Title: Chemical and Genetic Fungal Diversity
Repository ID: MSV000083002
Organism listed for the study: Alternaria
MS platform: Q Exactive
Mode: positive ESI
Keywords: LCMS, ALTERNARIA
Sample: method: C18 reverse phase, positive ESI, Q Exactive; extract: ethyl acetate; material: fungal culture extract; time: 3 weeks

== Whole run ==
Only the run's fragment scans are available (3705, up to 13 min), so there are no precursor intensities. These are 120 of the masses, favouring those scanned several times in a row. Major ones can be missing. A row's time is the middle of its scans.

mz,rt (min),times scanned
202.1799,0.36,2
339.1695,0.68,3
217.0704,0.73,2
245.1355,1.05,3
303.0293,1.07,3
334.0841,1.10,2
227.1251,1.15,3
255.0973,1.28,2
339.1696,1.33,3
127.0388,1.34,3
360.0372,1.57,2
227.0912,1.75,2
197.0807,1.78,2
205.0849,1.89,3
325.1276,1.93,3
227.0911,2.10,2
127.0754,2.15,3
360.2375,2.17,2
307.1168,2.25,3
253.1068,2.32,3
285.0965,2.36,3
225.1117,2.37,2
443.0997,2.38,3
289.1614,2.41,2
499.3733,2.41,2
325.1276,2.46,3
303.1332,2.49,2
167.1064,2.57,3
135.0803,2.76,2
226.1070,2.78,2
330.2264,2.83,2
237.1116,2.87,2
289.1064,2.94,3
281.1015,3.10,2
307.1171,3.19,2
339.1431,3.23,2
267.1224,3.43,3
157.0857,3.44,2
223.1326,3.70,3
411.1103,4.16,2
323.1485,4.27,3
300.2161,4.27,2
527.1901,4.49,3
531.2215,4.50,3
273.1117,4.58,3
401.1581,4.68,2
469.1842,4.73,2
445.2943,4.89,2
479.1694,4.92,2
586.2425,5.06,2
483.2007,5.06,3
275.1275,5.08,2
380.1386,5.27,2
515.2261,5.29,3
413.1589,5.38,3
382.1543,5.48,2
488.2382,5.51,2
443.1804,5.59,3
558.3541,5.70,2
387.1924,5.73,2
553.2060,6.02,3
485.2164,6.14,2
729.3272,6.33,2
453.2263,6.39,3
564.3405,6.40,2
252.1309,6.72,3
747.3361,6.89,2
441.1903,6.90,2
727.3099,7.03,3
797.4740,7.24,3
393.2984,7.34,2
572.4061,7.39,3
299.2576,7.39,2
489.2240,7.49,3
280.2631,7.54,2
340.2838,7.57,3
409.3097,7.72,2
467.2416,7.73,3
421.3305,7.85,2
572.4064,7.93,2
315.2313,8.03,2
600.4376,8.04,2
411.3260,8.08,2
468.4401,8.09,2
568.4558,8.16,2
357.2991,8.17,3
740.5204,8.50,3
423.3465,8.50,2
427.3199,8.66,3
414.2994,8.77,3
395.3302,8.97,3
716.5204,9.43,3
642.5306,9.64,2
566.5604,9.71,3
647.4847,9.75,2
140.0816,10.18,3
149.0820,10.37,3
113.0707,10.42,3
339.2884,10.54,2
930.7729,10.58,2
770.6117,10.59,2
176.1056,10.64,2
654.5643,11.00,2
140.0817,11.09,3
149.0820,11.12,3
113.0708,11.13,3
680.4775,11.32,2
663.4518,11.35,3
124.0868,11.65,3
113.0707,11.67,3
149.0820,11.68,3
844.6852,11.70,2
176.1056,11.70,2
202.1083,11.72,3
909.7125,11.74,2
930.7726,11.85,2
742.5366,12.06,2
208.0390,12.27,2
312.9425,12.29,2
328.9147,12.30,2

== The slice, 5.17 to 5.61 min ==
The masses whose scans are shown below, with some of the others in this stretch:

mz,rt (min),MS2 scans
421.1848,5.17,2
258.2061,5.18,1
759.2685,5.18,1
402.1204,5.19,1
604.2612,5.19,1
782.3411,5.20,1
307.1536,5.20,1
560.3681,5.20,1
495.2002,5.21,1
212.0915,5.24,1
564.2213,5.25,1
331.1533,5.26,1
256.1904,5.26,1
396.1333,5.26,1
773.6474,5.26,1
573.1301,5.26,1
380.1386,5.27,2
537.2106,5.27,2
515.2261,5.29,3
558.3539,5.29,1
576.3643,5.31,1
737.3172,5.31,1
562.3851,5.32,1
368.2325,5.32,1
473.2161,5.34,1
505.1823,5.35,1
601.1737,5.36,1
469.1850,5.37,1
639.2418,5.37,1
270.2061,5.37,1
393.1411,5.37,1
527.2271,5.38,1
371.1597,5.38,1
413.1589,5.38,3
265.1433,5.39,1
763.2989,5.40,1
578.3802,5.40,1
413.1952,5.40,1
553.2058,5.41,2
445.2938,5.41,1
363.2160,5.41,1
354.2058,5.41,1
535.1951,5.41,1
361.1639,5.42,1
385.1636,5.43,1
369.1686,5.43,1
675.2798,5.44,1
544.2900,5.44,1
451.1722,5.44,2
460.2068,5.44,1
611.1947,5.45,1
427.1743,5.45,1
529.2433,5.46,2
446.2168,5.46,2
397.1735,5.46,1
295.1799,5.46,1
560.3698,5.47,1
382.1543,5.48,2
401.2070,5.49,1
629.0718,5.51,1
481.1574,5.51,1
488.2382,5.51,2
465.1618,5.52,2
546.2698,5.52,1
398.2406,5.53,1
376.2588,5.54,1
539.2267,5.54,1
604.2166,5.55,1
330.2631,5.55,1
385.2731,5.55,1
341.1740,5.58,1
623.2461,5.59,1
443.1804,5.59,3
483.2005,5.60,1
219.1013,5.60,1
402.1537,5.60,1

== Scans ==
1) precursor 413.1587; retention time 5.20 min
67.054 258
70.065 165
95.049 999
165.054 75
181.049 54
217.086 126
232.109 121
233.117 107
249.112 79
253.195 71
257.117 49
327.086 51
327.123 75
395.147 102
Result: The ion is best explained as C23H25O7+.
Peak formulas, by exact mass: 67.054 = C5H7+; 95.049 = C6H7O+; 165.054 = C9H9O3+; 181.049 = C9H9O4+; 217.086 = C13H13O3+ (loss of C10H12O4); 232.109 = C14H16O3+•; 233.117 = C14H17O3+ (loss of C9H8O4); 249.112 = C14H17O4+ (loss of C9H8O3); 257.117 = C16H17O3+ (loss of C7H8O4); 327.086 = C18H15O6+ (loss of C5H10O); 327.123 = C19H19O5+ (loss of C4H6O2); 395.147 = C23H23O6+ (loss of H2O)

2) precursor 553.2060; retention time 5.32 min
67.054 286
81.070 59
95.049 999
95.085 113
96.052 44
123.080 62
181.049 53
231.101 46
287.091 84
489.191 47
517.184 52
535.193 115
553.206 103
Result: Composition C30H33O10+; not identified further.
Peak formulas, by exact mass: 67.054 = C5H7+; 81.070 = C6H9+; 95.049 = C6H7O+; 95.085 = C7H11+; 123.080 = C8H11O+; 181.049 = C9H9O4+; 231.101 = C14H15O3+; 287.091 = C16H15O5+; 489.191 = C29H29O7+ (loss of CH2O2 + H2O); 517.184 = C30H29O8+ (loss of 2 H2O); 553.206 = C30H33O10+ precursor

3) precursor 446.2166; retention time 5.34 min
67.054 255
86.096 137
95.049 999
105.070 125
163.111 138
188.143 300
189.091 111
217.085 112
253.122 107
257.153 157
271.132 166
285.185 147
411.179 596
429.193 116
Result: Composition C24H32NO7+; not identified further.
Peak formulas, by exact mass: 67.054 = C5H7+; 95.049 = C6H7O+; 105.070 = C8H9+; 163.111 = C11H15O+; 188.143 = C13H18N+; 189.091 = C12H13O2+; 217.085 = C13H13O3+; 253.122 = C17H17O2+ (loss of C7H15NO5); 257.153 = C17H21O2+ (loss of C7H11NO5); 271.132 = C17H19O3+ (loss of C7H13NO4); 285.185 = C19H25O2+ (loss of C5H7NO5); 411.179 = C24H27O6+ (loss of H2O + NH3)

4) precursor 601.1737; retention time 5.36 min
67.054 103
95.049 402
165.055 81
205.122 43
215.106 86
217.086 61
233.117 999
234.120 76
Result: Low-mass fragments fit 95.049 C6H7O+, 67.054 C5H7+. Ranked ion formulas (unconfirmed): C26H33O16+, score 0.44. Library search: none.

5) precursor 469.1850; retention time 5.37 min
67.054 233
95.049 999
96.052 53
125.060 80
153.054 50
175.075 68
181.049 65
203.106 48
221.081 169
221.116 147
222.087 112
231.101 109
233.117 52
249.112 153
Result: Composition C26H29O8+; not identified further.
Peak formulas, by exact mass: 67.054 = C5H7+; 95.049 = C6H7O+; 125.060 = C7H9O2+; 153.054 = C8H9O3+; 175.075 = C11H11O2+; 181.049 = C9H9O4+; 203.106 = C13H15O2+; 221.081 = C12H13O4+; 221.116 = C13H17O3+; 231.101 = C14H15O3+; 233.117 = C14H17O3+; 249.112 = C14H17O4+

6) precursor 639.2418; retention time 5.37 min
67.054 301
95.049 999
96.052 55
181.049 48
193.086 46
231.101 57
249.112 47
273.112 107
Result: Tentatively Cochliodone A, CC(=O)OC1(C)C(=O)C2=COC3(CCCC(C)O3)CC2=C(C2=C3CC4(CCCC(C)O4)OC=C3C(=O)C(C)(OC(C)=O)C2=O)C1=O or a related isomer (C34H38O12, [M+H]+). This scan alone may not settle the call.
Peak formulas, by exact mass: 67.054 = C5H7+; 95.049 = C6H7O+; 181.049 = C9H9O4+; 193.086 = C11H13O3+; 231.101 = C14H15O3+; 249.112 = C14H17O4+; 273.112 = C16H17O4+
Ranked candidates for C34H38O12 [M+H]+: Cochliodone A, CC(=O)OC1(C)C(=O)C2=COC3(CCCC(C)O3)CC2=C(C2=C3CC4(CCCC(C)O4)OC=C3C(=O)C(C)(OC(C)=O)C2=O)C1=O, p=0.27; Cochliodone E, CC(=O)OC1(C)C(=O)C2=COC(CCCC(C)O)=CC2=C(C2=C3C=C(CCCC(C)O)OC=C3C(=O)C(C)(OC(C)=O)C2=O)C1=O, p=0.03; something else, p=0.70

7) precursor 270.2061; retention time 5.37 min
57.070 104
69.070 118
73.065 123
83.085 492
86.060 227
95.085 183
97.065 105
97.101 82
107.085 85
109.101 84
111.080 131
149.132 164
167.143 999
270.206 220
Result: Composition C15H28NO3+; not identified further.
Peak formulas, by exact mass: 57.070 = C4H9+; 69.070 = C5H9+; 73.065 = C4H9O+ (loss of C11H19NO2); 83.085 = C6H11+ (loss of C9H17NO3); 86.060 = C4H8NO+ (loss of C11H20O2); 95.085 = C7H11+ (loss of C8H17NO3); 97.065 = C6H9O+ (loss of C9H19NO2); 97.101 = C7H13+ (loss of C8H15NO3); 107.085 = C8H11+ (loss of C7H17NO3); 109.101 = C8H13+ (loss of C7H15NO3); 111.080 = C7H11O+ (loss of C8H17NO2); 149.132 = C11H17+ (loss of C4H11NO3); 167.143 = C11H19O+ (loss of C4H9NO2); 270.206 = C15H28NO3+ precursor

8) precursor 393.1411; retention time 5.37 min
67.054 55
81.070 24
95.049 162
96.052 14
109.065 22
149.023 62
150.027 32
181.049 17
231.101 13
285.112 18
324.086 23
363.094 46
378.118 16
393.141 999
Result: C20H22N2NaO5+; most likely C20H22N2O5 as [M+Na]+. No structure assigned.
Peak formulas, by exact mass: 67.054 = C5H7+; 81.070 = C6H9+; 95.049 = C6H7O+; 109.065 = C7H9O+; 149.023 = C8H5O3+; 181.049 = C9H9O4+; 231.101 = C14H15O3+ (loss of C6H7N2NaO2); 285.112 = C17H17O4+ (loss of C3H5N2NaO); 324.086 = C18H14NO5+; 363.094 = C18H16N2NaO5+ (loss of C2H6); 393.141 = C20H22N2NaO5+ precursor

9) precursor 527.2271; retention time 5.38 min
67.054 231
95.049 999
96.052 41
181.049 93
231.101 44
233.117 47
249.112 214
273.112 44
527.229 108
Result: C29H35O9+; most likely C29H34O9 as [M+H]+. No structure assigned.
Peak formulas, by exact mass: 67.054 = C5H7+; 95.049 = C6H7O+; 181.049 = C9H9O4+; 231.101 = C14H15O3+; 233.117 = C14H17O3+; 249.112 = C14H17O4+; 273.112 = C16H17O4+; 527.229 = C29H35O9+ precursor

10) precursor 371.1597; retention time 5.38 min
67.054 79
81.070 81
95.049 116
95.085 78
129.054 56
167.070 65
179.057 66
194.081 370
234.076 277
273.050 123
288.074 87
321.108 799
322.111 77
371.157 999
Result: Appears at about the same time as scan 8, and together they fit one molecule, C20H22N2O5, as [M+Na]+ there and [M+H]+ here. Going by this scan only: Low-mass fragments fit 167.070 C9H11O3+, 129.054 C6H9O3+, 95.085 C7H11+, 95.049 C6H7O+, 81.070 C6H9+, 67.054 C5H7+. No formula scored well. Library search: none.

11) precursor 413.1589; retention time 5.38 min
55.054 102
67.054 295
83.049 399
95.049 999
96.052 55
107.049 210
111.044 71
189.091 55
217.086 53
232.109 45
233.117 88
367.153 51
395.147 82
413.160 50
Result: Composition C23H25O7+; not identified further.
Peak formulas, by exact mass: 55.054 = C4H7+; 67.054 = C5H7+; 83.049 = C5H7O+; 95.049 = C6H7O+; 107.049 = C7H7O+; 111.044 = C6H7O2+; 189.091 = C12H13O2+; 217.086 = C13H13O3+ (loss of C10H12O4); 233.117 = C14H17O3+ (loss of C9H8O4); 367.153 = C22H23O5+ (loss of CH2O2); 395.147 = C23H23O6+ (loss of H2O); 413.160 = C23H25O7+ precursor

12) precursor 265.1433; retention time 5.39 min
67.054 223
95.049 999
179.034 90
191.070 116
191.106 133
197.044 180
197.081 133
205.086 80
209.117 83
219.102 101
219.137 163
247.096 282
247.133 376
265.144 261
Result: Composition C15H21O4+; not identified further.
Peak formulas, by exact mass: 67.054 = C5H7+ (loss of C10H14O4); 95.049 = C6H7O+ (loss of C9H14O3); 179.034 = C9H7O4+ (loss of C6H14); 191.070 = C11H11O3+ (loss of C4H10O); 191.106 = C12H15O2+ (loss of C3H6O2); 197.081 = C10H13O4+ (loss of C5H8); 205.086 = C12H13O3+ (loss of C3H8O); 209.117 = C12H17O3+ (loss of C3H4O); 219.102 = C13H15O3+ (loss of C2H6O); 219.137 = C14H19O2+ (loss of CH2O2); 247.133 = C15H19O3+ (loss of H2O); 265.144 = C15H21O4+ precursor

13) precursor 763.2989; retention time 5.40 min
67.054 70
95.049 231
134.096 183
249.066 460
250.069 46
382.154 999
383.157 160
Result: Composition C48H39N6O4+; not identified further.
Peak formulas, by exact mass: 67.054 = C5H7+; 95.049 = C6H7O+; 134.096 = C9H12N+; 249.066 = C15H9N2O2+; 382.154 = C24H20N3O2+

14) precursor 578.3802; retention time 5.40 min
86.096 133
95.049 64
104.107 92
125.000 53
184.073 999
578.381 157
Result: C29H57NO8P+; most likely C29H56NO8P as [M+H]+. No structure assigned.
Peak formulas, by exact mass: 86.096 = C5H12N+; 95.049 = C6H7O+; 104.107 = C5H14NO+; 125.000 = C2H6O4P+; 184.073 = C5H15NO4P+; 578.381 = C29H57NO8P+ precursor

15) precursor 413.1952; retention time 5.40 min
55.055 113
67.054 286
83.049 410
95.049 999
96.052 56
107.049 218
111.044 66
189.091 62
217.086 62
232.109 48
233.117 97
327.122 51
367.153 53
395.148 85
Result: Best ion formula, uncertain: C24H29O6+.
Peak formulas, by exact mass: 55.055 = C4H7+; 67.054 = C5H7+; 83.049 = C5H7O+; 95.049 = C6H7O+; 107.049 = C7H7O+; 111.044 = C6H7O2+; 189.091 = C12H13O2+; 217.086 = C13H13O3+ (loss of C11H16O3); 233.117 = C14H17O3+ (loss of C10H12O3); 327.122 = C19H19O5+ (loss of C5H10O); 367.153 = C22H23O5+ (loss of C2H6O)

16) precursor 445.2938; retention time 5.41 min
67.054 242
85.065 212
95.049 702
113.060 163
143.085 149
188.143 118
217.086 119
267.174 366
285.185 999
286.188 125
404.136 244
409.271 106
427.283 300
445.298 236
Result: Composition C27H41O5+; not identified further.
Peak formulas, by exact mass: 67.054 = C5H7+; 85.065 = C5H9O+; 95.049 = C6H7O+; 113.060 = C6H9O2+; 143.085 = C11H11+; 217.086 = C13H13O3+; 267.174 = C19H23O+ (loss of C8H18O4); 285.185 = C19H25O2+ (loss of C8H16O3); 427.283 = C27H39O4+ (loss of H2O); 445.298 = C27H41O5+ precursor

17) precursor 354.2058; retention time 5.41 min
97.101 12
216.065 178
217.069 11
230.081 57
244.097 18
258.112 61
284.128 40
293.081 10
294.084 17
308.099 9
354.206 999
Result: C22H27NO3, [M+H]+, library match (level 2). SMILES CC1CC(C)C2c3c(c(-c4ccc(O)cc4)c[nH]c3=O)OC(C)C2(C)C1.
Peak formulas, by exact mass: 216.065 = C12H10NO3+ (loss of C10H18); 230.081 = C13H12NO3+ (loss of C9H16); 244.097 = C14H14NO3+ (loss of C8H14); 258.112 = C15H16NO3+ (loss of C7H12); 284.128 = C17H18NO3+ (loss of C5H10); 354.206 = C22H28NO3+ precursor

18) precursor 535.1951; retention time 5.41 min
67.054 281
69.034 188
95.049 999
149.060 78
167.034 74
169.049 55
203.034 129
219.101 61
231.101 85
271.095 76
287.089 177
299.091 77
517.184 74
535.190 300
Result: Low-mass fragments fit 169.049 C8H9O4+, 95.049 C6H7O+, 69.034 C4H5O+, 67.054 C5H7+. Ranked ion formulas (unconfirmed): C22H35N2O11S+, score 0.12. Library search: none.

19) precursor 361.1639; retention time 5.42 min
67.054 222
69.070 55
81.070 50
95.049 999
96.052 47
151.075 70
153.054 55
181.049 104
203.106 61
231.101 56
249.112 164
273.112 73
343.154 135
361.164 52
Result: C20H25O6+; most likely C20H24O6 as [M+H]+. No structure assigned.
Peak formulas, by exact mass: 67.054 = C5H7+; 69.070 = C5H9+; 81.070 = C6H9+; 95.049 = C6H7O+; 151.075 = C9H11O2+; 153.054 = C8H9O3+; 181.049 = C9H9O4+ (loss of C11H16O2); 203.106 = C13H15O2+ (loss of C7H10O4); 231.101 = C14H15O3+ (loss of C6H10O3); 249.112 = C14H17O4+ (loss of C6H8O2); 273.112 = C16H17O4+ (loss of C4H8O2); 343.154 = C20H23O5+ (loss of H2O); 361.164 = C20H25O6+ precursor

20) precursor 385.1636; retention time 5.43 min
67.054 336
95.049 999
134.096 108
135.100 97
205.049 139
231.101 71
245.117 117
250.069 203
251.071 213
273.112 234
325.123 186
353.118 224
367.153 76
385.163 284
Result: Composition C22H25O6+; not identified further.
Peak formulas, by exact mass: 67.054 = C5H7+; 95.049 = C6H7O+; 205.049 = C11H9O4+ (loss of C11H16O2); 231.101 = C14H15O3+ (loss of C8H10O3); 245.117 = C15H17O3+ (loss of C7H8O3); 273.112 = C16H17O4+ (loss of C6H8O2); 367.153 = C22H23O5+ (loss of H2O); 385.163 = C22H25O6+ precursor

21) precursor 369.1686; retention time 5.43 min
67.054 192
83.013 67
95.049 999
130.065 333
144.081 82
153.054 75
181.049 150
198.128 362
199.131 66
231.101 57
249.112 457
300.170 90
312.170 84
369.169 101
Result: Low-mass fragments fit 153.054 C8H9O3+, 144.081 C10H10N+, 130.065 C9H8N+, 95.049 C6H7O+, 83.013 C4H3O2+, 67.054 C5H7+. Often a marker: 130.065 (indole methylene); isomers are possible. No formula scored well. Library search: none.

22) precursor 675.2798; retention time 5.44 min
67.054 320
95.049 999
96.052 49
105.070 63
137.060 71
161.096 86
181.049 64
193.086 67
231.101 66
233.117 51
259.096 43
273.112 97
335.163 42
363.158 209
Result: Low-mass fragments fit 137.060 C8H9O2+, 105.070 C8H9+, 95.049 C6H7O+, 67.054 C5H7+. Ranked ion formulas (unconfirmed): C38H43O11+, score 0.26. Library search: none.

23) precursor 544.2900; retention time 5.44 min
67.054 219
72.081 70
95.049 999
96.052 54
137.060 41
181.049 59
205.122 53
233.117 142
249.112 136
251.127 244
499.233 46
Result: Composition C30H42NO8+; not identified further.
Peak formulas, by exact mass: 67.054 = C5H7+; 95.049 = C6H7O+; 137.060 = C8H9O2+; 181.049 = C9H9O4+; 205.122 = C13H17O2+; 233.117 = C14H17O3+; 249.112 = C14H17O4+; 251.127 = C14H19O4+; 499.233 = C28H35O8+ (loss of C2H7N)

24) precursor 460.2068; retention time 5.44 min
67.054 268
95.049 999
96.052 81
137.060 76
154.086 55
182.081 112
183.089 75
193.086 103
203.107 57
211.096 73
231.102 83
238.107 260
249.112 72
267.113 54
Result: Ranked ion formulas (unconfirmed): C23H30N3O7+, score 0.67. The first would be C23H29N3O7 as [M+H]+. If C23H30N3O7+: assigned ions: 267.113 C16H15N2O2+, 249.112 C14H17O4+, 238.107 C12H16NO4+, 231.102 C14H15O3+, 211.096 C11H15O4+, 203.107 C13H15O2+, 193.086 C11H13O3+, 182.081 C9H12NO3+, 154.086 C8H12NO2+, 137.060 C8H9O2+, 95.049 C6H7O+, 67.054 C5H7+. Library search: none.

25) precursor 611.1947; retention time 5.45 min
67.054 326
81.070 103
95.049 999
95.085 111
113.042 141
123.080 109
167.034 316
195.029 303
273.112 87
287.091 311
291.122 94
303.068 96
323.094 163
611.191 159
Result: Neutral losses: C12H20O10 to 287.091. Low-mass fragments fit 123.080 C8H11O+, 95.085 C7H11+, 95.049 C6H7O+, 81.070 C6H9+, 67.054 C5H7+. Ranked ion formulas (unconfirmed): C26H36NaO15+, score 0.11. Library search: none.

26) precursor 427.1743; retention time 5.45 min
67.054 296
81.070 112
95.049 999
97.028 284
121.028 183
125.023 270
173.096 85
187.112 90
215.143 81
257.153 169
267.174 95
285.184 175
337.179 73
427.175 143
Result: Composition C24H27O7+; not identified further.
Peak formulas, by exact mass: 67.054 = C5H7+; 81.070 = C6H9+; 95.049 = C6H7O+; 97.028 = C5H5O2+; 121.028 = C7H5O2+; 125.023 = C6H5O3+; 173.096 = C12H13O+; 187.112 = C13H15O+; 215.143 = C15H19O+; 257.153 = C17H21O2+ (loss of C7H6O5); 267.174 = C19H23O+ (loss of C5H4O6); 337.179 = C22H25O3+ (loss of C2H2O4); 427.175 = C24H27O7+ precursor

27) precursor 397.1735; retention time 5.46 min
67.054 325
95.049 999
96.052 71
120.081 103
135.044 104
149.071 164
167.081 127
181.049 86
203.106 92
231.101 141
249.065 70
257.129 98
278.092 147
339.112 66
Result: Low-mass fragments fit 167.081 C8H11N2O2+, 120.081 C8H10N+, 95.049 C6H7O+, 67.054 C5H7+. No formula scored well. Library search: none.

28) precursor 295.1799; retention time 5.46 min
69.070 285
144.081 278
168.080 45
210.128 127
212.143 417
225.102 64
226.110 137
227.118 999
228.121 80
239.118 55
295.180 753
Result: C19H23N2O+; most likely C19H22N2O as [M+H]+. No structure assigned.
Peak formulas, by exact mass: 69.070 = C5H9+; 144.081 = C10H10N+ (loss of C9H13NO); 168.080 = C12H10N+ (loss of C7H13NO); 210.128 = C15H16N+ (loss of C4H7NO); 212.143 = C15H18N+ (loss of C4H5NO); 225.102 = C14H13N2O+ (loss of C5H10); 226.110 = C14H14N2O+•; 227.118 = C14H15N2O+ (loss of C5H8); 239.118 = C15H15N2O+ (loss of C4H8); 295.180 = C19H23N2O+ precursor

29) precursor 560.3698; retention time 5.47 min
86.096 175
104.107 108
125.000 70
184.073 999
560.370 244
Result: Lipid: LPC 21:3 (C29H54NO7P, [M+H]+).
Peak formulas, by exact mass: 86.096 = C5H12N+; 104.107 = C5H14NO+; 125.000 = C2H6O4P+; 184.073 = C5H15NO4P+; 560.370 = C29H55NO7P+ precursor

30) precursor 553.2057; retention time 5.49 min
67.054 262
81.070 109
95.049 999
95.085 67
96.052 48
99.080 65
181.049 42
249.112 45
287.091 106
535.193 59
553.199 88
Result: C30H33O10+; most likely C30H32O10 as [M+H]+. No structure assigned.
Peak formulas, by exact mass: 67.054 = C5H7+; 81.070 = C6H9+; 95.049 = C6H7O+; 95.085 = C7H11+; 99.080 = C6H11O+; 181.049 = C9H9O4+; 249.112 = C14H17O4+; 287.091 = C16H15O5+

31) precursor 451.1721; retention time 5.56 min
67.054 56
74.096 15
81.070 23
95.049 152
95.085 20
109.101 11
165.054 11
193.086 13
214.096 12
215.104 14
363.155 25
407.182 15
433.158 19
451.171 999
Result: Best ion formula, uncertain: C24H28NaO7+.
Peak formulas, by exact mass: 67.054 = C5H7+; 81.070 = C6H9+; 95.049 = C6H7O+; 95.085 = C7H11+; 109.101 = C8H13+; 165.054 = C9H9O3+; 193.086 = C11H13O3+; 215.104 = C12H16NaO2+; 363.155 = C21H24NaO4+ (loss of C3H4O3); 407.182 = C23H28NaO5+ (loss of CO2); 451.171 = C24H28NaO7+ precursor

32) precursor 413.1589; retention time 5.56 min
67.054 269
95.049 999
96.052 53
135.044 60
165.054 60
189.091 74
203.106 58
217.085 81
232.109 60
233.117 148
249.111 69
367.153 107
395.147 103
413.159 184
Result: Composition C23H25O7+; not identified further.
Peak formulas, by exact mass: 67.054 = C5H7+; 95.049 = C6H7O+; 135.044 = C8H7O2+; 165.054 = C9H9O3+; 189.091 = C12H13O2+; 203.106 = C13H15O2+; 217.085 = C13H13O3+ (loss of C10H12O4); 233.117 = C14H17O3+ (loss of C9H8O4); 249.111 = C14H17O4+ (loss of C9H8O3); 367.153 = C22H23O5+ (loss of CH2O2); 413.159 = C23H25O7+ precursor

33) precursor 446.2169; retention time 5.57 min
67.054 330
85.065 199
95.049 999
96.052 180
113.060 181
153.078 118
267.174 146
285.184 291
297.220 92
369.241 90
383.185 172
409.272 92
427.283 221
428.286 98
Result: C24H32NO7+; most likely C24H28O7 as [M+NH4]+. No structure assigned.
Peak formulas, by exact mass: 67.054 = C5H7+; 85.065 = C5H9O+; 95.049 = C6H7O+; 113.060 = C6H9O2+; 153.078 = C8H11NO2+•; 267.174 = C19H23O+ (loss of C5H9NO6); 285.184 = C19H25O2+ (loss of C5H7NO5); 297.220 = C21H29O+ (loss of C3H3NO6); 383.185 = C23H27O5+ (loss of CH5NO2)

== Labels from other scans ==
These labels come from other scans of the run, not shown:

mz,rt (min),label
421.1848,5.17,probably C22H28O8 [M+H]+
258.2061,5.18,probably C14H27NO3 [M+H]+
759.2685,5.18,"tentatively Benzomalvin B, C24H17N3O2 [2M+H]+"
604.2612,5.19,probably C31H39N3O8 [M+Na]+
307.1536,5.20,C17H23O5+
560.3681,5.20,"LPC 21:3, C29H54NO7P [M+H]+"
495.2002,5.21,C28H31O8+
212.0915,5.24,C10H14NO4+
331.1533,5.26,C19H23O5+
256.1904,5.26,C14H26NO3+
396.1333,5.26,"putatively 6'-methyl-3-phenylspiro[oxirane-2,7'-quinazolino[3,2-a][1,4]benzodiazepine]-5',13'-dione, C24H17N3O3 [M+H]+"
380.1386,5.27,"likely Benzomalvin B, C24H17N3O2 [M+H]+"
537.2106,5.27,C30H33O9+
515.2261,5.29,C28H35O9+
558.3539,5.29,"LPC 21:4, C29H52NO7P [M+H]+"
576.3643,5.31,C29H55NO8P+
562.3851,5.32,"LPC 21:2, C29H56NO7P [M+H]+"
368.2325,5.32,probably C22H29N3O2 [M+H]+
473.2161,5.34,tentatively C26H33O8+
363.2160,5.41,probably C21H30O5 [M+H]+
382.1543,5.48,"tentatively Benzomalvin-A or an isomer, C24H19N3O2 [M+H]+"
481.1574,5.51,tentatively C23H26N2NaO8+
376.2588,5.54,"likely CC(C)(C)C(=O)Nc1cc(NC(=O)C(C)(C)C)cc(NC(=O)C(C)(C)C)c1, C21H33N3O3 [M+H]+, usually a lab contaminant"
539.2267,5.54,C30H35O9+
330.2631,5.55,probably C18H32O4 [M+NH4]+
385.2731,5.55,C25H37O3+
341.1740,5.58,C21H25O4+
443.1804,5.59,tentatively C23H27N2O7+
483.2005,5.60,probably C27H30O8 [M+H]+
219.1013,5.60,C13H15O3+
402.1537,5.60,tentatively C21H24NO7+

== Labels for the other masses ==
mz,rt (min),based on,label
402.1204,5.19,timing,probably [M+Na]+ of the molecule that gives 380.1386 (likely Benzomalvin B)
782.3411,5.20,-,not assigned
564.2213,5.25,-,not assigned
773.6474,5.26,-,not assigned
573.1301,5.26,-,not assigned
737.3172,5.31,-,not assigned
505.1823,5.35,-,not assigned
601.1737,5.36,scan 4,not assigned
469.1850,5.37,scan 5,C26H29O8+
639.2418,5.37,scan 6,"tentatively Cochliodone A or an isomer, C34H38O12 [M+H]+"
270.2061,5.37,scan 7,C15H28NO3+
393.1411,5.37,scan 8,probably C20H22N2O5 [M+Na]+
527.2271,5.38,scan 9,probably C29H34O9 [M+H]+
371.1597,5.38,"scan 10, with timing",probably [M+H]+ of the molecule that gives 393.1411 (C20H22N2O5)
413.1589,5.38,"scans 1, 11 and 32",C23H25O7+
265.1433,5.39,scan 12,C15H21O4+
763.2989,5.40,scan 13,C48H39N6O4+
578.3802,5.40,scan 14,probably C29H56NO8P [M+H]+
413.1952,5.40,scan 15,tentatively C24H29O6+
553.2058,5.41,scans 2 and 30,probably C30H32O10 [M+H]+
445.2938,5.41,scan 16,C27H41O5+
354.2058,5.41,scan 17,"putatively CC1CC(C)C2c3c(c(-c4ccc(O)cc4)c[nH]c3=O)OC(C)C2(C)C1, C22H27NO3 [M+H]+"
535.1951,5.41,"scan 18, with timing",probably [M+H-H2O]+ of the molecule that gives 553.2058 (C30H32O10)
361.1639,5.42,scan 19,probably C20H24O6 [M+H]+
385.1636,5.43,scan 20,C22H25O6+
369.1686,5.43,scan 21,not assigned
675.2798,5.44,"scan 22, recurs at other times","not assigned (perhaps background, or a peak's tail)"
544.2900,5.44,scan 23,C30H42NO8+
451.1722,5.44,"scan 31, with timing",probably [M+Na]+ of the molecule that gives 446.2168 (C24H28O7)
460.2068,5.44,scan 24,not assigned
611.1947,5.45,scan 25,not assigned
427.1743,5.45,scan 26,C24H27O7+
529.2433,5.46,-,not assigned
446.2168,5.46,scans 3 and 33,probably C24H28O7 [M+NH4]+
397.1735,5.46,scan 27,not assigned
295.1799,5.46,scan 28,probably C19H22N2O [M+H]+
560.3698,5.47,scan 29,"LPC 21:3, C29H54NO7P [M+H]+"
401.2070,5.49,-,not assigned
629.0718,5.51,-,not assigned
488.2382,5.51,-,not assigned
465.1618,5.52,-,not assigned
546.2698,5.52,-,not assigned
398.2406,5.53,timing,"probably [M+Na]+ of the molecule that gives 376.2588 (C21H33N3O3), usually a lab contaminant"
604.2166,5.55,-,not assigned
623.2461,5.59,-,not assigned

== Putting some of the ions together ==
- At 5.27 min, 2 masses probably come from one molecule, likely Benzomalvin B (C24H17N3O2): 380.1386 [M+H]+ and 402.1204 [M+Na]+.
- At 5.37 min, 2 masses probably come from one molecule, C20H22N2O5: 393.1411 [M+Na]+ and 371.1597 [M+H]+.
- At 5.41 min, 2 masses probably come from one molecule, C30H32O10: 553.2058 [M+H]+ and 535.1951 [M+H-H2O]+.
- At 5.46 min, 2 masses probably come from one molecule, C24H28O7: 446.2168 [M+NH4]+ and 451.1722 [M+Na]+.
- At 5.54 min, 2 masses probably come from one molecule, likely CC(C)(C)C(=O)Nc1cc(NC(=O)C(C)(C)C)cc(NC(=O)C(C)(C)C)c1 (C21H33N3O3), usually a lab contaminant: 376.2588 [M+H]+ and 398.2406 [M+Na]+.